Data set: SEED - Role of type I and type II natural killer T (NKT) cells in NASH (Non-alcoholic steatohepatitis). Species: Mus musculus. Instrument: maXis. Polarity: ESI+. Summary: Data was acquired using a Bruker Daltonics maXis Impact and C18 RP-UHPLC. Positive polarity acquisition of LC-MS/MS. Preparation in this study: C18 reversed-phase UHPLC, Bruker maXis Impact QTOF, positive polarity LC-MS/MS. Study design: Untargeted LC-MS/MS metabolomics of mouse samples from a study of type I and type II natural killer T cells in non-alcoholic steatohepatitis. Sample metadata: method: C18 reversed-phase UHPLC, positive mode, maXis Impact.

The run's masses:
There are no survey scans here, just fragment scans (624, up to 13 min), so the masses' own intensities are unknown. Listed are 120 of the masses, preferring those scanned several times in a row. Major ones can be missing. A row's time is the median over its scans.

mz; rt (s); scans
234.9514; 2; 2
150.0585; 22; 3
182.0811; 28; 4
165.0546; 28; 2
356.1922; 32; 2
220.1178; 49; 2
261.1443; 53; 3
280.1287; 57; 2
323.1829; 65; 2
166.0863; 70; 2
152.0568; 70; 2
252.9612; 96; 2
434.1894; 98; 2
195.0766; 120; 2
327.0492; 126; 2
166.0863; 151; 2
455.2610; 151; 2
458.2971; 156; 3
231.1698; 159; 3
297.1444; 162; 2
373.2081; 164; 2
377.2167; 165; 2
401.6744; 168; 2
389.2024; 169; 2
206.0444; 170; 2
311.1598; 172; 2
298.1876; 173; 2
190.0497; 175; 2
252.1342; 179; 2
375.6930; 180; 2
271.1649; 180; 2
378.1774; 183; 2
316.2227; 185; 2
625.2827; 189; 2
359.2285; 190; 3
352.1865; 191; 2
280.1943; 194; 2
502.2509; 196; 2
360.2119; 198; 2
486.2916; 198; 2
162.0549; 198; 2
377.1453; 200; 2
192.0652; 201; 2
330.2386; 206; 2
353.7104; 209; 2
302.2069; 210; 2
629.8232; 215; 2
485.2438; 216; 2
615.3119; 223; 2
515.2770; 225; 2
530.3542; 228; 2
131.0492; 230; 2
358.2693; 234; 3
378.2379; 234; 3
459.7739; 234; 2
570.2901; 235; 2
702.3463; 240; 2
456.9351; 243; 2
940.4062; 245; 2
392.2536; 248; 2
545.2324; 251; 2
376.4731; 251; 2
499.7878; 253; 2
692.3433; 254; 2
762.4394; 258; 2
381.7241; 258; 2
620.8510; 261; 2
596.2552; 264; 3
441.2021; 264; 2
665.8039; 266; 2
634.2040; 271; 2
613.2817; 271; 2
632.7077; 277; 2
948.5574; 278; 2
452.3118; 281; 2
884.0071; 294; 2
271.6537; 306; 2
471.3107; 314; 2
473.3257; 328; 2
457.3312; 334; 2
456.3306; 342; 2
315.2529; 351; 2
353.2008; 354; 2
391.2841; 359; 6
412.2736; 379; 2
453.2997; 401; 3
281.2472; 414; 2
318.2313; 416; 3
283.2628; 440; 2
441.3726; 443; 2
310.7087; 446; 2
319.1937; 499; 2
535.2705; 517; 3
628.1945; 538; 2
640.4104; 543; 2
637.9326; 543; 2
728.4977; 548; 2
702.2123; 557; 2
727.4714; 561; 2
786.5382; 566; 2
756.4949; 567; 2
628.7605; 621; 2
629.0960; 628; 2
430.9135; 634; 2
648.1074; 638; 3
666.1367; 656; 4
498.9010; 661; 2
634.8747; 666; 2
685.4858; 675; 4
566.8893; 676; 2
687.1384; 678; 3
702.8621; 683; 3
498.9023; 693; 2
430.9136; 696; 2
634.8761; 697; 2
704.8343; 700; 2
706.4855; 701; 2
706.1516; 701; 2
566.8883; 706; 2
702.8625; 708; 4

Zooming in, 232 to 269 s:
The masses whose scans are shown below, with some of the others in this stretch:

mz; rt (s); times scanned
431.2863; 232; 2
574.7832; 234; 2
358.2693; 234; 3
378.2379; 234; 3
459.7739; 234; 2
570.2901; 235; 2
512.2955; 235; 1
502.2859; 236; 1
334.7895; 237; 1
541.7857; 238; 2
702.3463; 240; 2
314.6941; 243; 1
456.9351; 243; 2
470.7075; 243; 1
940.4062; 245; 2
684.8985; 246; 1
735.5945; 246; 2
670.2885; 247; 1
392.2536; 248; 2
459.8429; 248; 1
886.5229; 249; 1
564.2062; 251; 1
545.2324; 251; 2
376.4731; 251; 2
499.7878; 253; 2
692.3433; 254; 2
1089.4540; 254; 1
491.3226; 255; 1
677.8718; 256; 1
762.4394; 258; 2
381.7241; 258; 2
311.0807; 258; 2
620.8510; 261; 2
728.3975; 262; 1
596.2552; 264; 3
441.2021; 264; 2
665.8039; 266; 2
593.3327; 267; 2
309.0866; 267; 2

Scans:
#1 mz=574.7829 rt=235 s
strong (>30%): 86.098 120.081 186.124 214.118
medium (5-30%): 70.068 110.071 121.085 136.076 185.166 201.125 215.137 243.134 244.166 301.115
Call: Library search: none. Formula: undetermined. Small ions: 136.076 C8H10NO+, 120.081 C8H10N+, 110.071 C5H8N3+. Commonly read as 136.076 (tyrosine immonium), 120.081 (phenylalanine immonium), 110.071 (histidine immonium), though other structures fit.

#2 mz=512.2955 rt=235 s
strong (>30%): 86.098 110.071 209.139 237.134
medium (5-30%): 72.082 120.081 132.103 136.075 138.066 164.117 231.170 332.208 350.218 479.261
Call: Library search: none. Formula: undetermined. Small ions: 138.066 C6H8N3O+, 132.103 C6H14NO2+, 120.081 C8H10N+, 110.071 C5H8N3+. Commonly read as 120.081 (phenylalanine immonium), 110.071 (histidine immonium), though other structures fit.

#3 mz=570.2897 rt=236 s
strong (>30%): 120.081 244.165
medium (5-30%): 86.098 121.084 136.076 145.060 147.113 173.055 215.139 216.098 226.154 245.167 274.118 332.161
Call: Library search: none. Formula: undetermined. Small ions: 147.113 C6H15N2O2+, 136.076 C8H10NO+, 120.081 C8H10N+. Commonly read as 120.081 (phenylalanine immonium), though other structures fit.

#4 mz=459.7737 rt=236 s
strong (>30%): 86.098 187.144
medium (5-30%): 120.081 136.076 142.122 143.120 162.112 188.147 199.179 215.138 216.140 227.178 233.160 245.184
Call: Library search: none. Formula: undetermined. Small ions: 136.076 C8H10NO+, 120.081 C8H10N+. Commonly read as 120.081 (phenylalanine immonium), though other structures fit.

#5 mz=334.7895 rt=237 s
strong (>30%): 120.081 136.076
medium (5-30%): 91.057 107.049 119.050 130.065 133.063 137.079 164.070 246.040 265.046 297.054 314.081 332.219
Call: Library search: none. Formula: undetermined. Small ions: 130.065 C9H8N+, 120.081 C8H10N+, 107.049 C7H7O+. Commonly read as 120.081 (phenylalanine immonium), though other structures fit.

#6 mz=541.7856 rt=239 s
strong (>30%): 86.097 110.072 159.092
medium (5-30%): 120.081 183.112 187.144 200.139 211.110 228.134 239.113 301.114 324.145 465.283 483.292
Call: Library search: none. Formula: undetermined. Small ions: 159.092 C10H11N2+, 120.081 C8H10N+, 110.072 C5H8N3+. Commonly read as 159.092 (tryptophan immonium), 120.081 (phenylalanine immonium), 110.072 (histidine immonium), though other structures fit.

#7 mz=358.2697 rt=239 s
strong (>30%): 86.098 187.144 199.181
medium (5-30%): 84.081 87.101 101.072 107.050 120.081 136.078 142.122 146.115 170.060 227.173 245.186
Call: Likely formula C18H35N3O4 ([M+H]+, ion C18H36N3O4+). (p = 0.91).
Chance of each structure for C18H35N3O4 [M+H]+: Leu-leu-leu, CC(C)CC(N)C(=O)NC(CC(C)C)C(=O)NC(CC(C)C)C(=O)O: 8%; Ile-Ile-Ile, CCC(C)C(N)C(=O)NC(C(=O)NC(C(=O)O)C(C)CC)C(C)CC: 3%; not listed: 89%

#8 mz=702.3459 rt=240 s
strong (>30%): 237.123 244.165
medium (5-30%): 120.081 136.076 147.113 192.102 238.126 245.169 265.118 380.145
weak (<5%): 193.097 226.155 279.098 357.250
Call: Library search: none. Formula: undetermined. Small ions: 147.113 C6H15N2O2+, 136.076 C8H10NO+, 120.081 C8H10N+. Commonly read as 136.076 (tyrosine immonium), though other structures fit.

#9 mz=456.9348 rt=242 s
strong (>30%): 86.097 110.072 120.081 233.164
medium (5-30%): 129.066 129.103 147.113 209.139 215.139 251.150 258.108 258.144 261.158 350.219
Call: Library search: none. Formula: undetermined. Small ions: 147.113 C6H15N2O2+, 129.103 C6H13N2O+, 129.066 C5H9N2O2+, 120.081 C8H10N+, 110.072 C5H8N3+. Commonly read as 120.081 (phenylalanine immonium), 110.072 (histidine immonium), though other structures fit.

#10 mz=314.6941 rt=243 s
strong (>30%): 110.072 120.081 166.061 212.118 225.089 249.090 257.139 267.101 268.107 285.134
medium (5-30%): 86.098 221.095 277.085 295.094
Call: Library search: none. Formula: undetermined. Small ions: 110.072 C5H8N3+. Commonly read as 110.072 (histidine immonium), though other structures fit.

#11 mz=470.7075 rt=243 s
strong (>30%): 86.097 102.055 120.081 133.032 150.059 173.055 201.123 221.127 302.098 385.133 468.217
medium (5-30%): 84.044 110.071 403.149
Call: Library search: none. Formula: undetermined. Small ions: 120.081 C8H10N+, 110.071 C5H8N3+, 102.055 C4H8NO2+, 84.044 C4H6NO+. Commonly read as 120.081 (phenylalanine immonium), 110.071 (histidine immonium), 84.044 (glutamate or glutamine fragment), though other structures fit.

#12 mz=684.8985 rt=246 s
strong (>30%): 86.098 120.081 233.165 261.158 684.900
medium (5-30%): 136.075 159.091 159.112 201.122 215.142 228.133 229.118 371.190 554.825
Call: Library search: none. Formula: undetermined. Small ions: 120.081 C8H10N+. Commonly read as 120.081 (phenylalanine immonium), though other structures fit.

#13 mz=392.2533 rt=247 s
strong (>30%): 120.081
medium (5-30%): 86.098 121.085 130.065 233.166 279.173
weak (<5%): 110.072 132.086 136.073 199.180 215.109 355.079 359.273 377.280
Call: Tentatively Phe-Leu-Ile, CCC(C)C(NC(=O)C(CC(C)C)NC(=O)C(N)Cc1ccccc1)C(=O)O or a related isomer (C21H33N3O4, [M+H]+). (p = 0.52) Likely class: Polypeptides.

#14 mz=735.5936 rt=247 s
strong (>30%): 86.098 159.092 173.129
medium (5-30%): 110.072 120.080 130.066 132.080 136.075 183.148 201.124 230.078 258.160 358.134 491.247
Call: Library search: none. Formula: undetermined. Small ions: 173.129 C8H17N2O2+, 159.092 C10H11N2+, 130.066 C9H8N+, 110.072 C5H8N3+. Commonly read as 159.092 (tryptophan immonium), 130.066 (indole methylene), 110.072 (histidine immonium), though other structures fit.

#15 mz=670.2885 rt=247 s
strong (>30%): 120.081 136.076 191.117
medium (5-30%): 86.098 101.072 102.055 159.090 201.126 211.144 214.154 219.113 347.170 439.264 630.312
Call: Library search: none. Formula: undetermined. Small ions: 136.076 C8H10NO+, 120.081 C8H10N+, 102.055 C4H8NO2+. Commonly read as 136.076 (tyrosine immonium), 120.081 (phenylalanine immonium), though other structures fit.

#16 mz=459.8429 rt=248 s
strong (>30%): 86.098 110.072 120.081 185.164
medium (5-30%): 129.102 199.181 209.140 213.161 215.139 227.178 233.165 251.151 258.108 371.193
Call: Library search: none. Formula: undetermined. Small ions: 120.081 C8H10N+, 110.072 C5H8N3+. Commonly read as 120.081 (phenylalanine immonium), 110.072 (histidine immonium), though other structures fit.

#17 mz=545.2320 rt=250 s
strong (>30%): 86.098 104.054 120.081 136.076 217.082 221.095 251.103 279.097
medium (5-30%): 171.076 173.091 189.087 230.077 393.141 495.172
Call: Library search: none. Formula: undetermined. Small ions: 171.076 C7H11N2O3+, 136.076 C8H10NO+, 120.081 C8H10N+. Commonly read as 136.076 (tyrosine immonium), 120.081 (phenylalanine immonium), though other structures fit.

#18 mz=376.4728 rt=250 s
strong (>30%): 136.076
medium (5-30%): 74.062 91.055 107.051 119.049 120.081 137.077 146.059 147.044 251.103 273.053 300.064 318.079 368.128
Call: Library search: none. Formula: undetermined. Small ions: 136.076 C8H10NO+, 119.049 C8H7O+. Commonly read as 136.076 (tyrosine immonium), though other structures fit.

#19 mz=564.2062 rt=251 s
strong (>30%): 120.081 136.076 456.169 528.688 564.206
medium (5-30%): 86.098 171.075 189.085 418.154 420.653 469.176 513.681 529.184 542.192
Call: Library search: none. Formula: undetermined. Small ions: 136.076 C8H10NO+, 120.081 C8H10N+. Commonly read as 136.076 (tyrosine immonium), 120.081 (phenylalanine immonium), though other structures fit.

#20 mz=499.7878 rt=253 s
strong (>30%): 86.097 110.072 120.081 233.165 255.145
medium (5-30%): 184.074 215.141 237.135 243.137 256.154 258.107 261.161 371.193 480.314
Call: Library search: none. Formula: undetermined. Small ions: 120.081 C8H10N+, 110.072 C5H8N3+. Commonly read as 120.081 (phenylalanine immonium), 110.072 (histidine immonium), though other structures fit.

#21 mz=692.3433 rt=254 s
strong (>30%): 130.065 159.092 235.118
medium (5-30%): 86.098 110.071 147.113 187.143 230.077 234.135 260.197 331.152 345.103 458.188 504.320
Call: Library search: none. Formula: undetermined. Small ions: 159.092 C10H11N2+, 147.113 C6H15N2O2+, 130.065 C9H8N+, 110.071 C5H8N3+. Commonly read as 159.092 (tryptophan immonium), 130.065 (indole methylene), though other structures fit.

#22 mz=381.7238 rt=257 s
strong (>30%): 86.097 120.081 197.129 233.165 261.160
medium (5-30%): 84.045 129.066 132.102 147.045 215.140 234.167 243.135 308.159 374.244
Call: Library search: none. Formula: undetermined. Small ions: 132.102 C6H14NO2+, 129.066 C5H9N2O2+, 120.081 C8H10N+. Commonly read as 120.081 (phenylalanine immonium), though other structures fit.

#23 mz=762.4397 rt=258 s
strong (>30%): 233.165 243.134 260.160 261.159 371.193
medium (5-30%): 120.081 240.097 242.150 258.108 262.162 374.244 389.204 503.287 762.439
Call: Likely formula C37H59N7O10 ([M+H]+, ion C37H60N7O10+). (p = 0.97)

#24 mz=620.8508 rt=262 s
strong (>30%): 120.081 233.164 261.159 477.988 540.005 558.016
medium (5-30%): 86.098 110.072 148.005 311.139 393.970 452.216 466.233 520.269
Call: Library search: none. Formula: undetermined. Small ions: 120.081 C8H10N+, 110.072 C5H8N3+. Commonly read as 120.081 (phenylalanine immonium), 110.072 (histidine immonium), though other structures fit.

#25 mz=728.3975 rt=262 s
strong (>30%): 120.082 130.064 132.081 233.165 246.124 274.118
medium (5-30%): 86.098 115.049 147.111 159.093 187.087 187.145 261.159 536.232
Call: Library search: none. Formula: undetermined. Small ions: 132.081 C9H10N+.

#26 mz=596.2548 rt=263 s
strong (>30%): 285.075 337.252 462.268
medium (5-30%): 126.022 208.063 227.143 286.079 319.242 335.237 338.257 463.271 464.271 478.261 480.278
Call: The ion is C26H46NO10S2+.

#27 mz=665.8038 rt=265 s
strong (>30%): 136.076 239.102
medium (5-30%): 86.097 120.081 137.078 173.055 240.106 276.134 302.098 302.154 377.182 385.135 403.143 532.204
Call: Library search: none. Formula: undetermined. Small ions: 136.076 C8H10NO+, 120.081 C8H10N+. Commonly read as 136.076 (tyrosine immonium), though other structures fit.

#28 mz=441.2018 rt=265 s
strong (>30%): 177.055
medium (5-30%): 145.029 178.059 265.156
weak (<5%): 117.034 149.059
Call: [M+H]+ of Diferuloyl putrescine (C24H28N2O6); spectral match. c1c(C=CC(=O)NCCCCNC(=O)C=Cc2ccc(O)c(OC)c2)ccc(O)c1OC. Belongs to Benzenoids / Phenols.

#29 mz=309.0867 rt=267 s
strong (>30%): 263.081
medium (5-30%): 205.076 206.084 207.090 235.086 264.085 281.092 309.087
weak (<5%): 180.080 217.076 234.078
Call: [M+H]+ of C17H12N2O4, probably Flazin, O=C(O)c1cc2c([nH]c3ccccc32)c(-c2ccc(CO)o2)n1. (p = 0.81). Likely class: Harmala alkaloids.
Chance of each structure for C17H12N2O4 [M+H]+: Flazin, O=C(O)c1cc2c([nH]c3ccccc32)c(-c2ccc(CO)o2)n1: 81%; not listed: 19%

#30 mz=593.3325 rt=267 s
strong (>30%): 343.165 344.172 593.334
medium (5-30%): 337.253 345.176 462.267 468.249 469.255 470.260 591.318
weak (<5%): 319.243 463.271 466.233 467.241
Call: Likely formula C33H44N4O6 ([M+H]+, ion C33H45N4O6+). (p = 0.86). Likely class: Tetrapyrroles and derivatives.
Chance of each structure for C33H44N4O6 [M+H]+: CCC1=C(C)C(=O)NC1CC1=NC(=Cc2[nH]c(CC3NC(=O)C(CC)C3C)c(C)c2CCC(=O)O)C(CCC(=O)O)=C1C (in silico): 12%; CCC=C(C)C(Cc1[nH]c(C=C2N=C(CC3NC(=O)C(C)=C3CC)C(C)=C2CCC(=O)O)c(CCC(=O)O)c1C)NC=O: 4%; not listed: 84%

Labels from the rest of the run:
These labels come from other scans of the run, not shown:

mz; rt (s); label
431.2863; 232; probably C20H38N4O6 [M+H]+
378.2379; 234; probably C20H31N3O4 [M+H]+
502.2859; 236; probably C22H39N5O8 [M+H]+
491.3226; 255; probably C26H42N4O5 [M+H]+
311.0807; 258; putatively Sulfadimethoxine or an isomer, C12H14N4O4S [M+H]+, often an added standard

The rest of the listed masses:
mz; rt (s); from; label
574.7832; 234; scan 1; unlabelled
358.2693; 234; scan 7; probably C18H35N3O4 [M+H]+
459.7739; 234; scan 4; unlabelled
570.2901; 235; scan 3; unlabelled
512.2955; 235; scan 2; unlabelled
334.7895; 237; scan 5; unlabelled
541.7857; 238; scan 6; unlabelled
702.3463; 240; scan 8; unlabelled
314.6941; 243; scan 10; unlabelled
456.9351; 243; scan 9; unlabelled
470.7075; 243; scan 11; unlabelled
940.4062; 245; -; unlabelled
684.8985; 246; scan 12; unlabelled
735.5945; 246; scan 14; unlabelled
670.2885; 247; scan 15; unlabelled
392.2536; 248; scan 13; tentatively Phe-Leu-Ile or an isomer, C21H33N3O4 [M+H]+
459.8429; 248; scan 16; unlabelled
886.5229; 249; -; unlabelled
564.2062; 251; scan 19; unlabelled
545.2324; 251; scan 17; unlabelled
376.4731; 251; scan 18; unlabelled
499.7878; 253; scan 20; unlabelled
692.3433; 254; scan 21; unlabelled
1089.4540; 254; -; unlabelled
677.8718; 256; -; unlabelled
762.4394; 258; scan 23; probably C37H59N7O10 [M+H]+
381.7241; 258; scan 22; unlabelled
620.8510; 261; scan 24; unlabelled
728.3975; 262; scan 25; unlabelled
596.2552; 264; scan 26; probably C26H46NO10S2+
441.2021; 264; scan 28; putatively Diferuloyl putrescine, C24H28N2O6 [M+H]+
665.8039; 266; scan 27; unlabelled
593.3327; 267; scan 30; probably C33H44N4O6 [M+H]+
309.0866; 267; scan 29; likely Flazin, C17H12N2O4 [M+H]+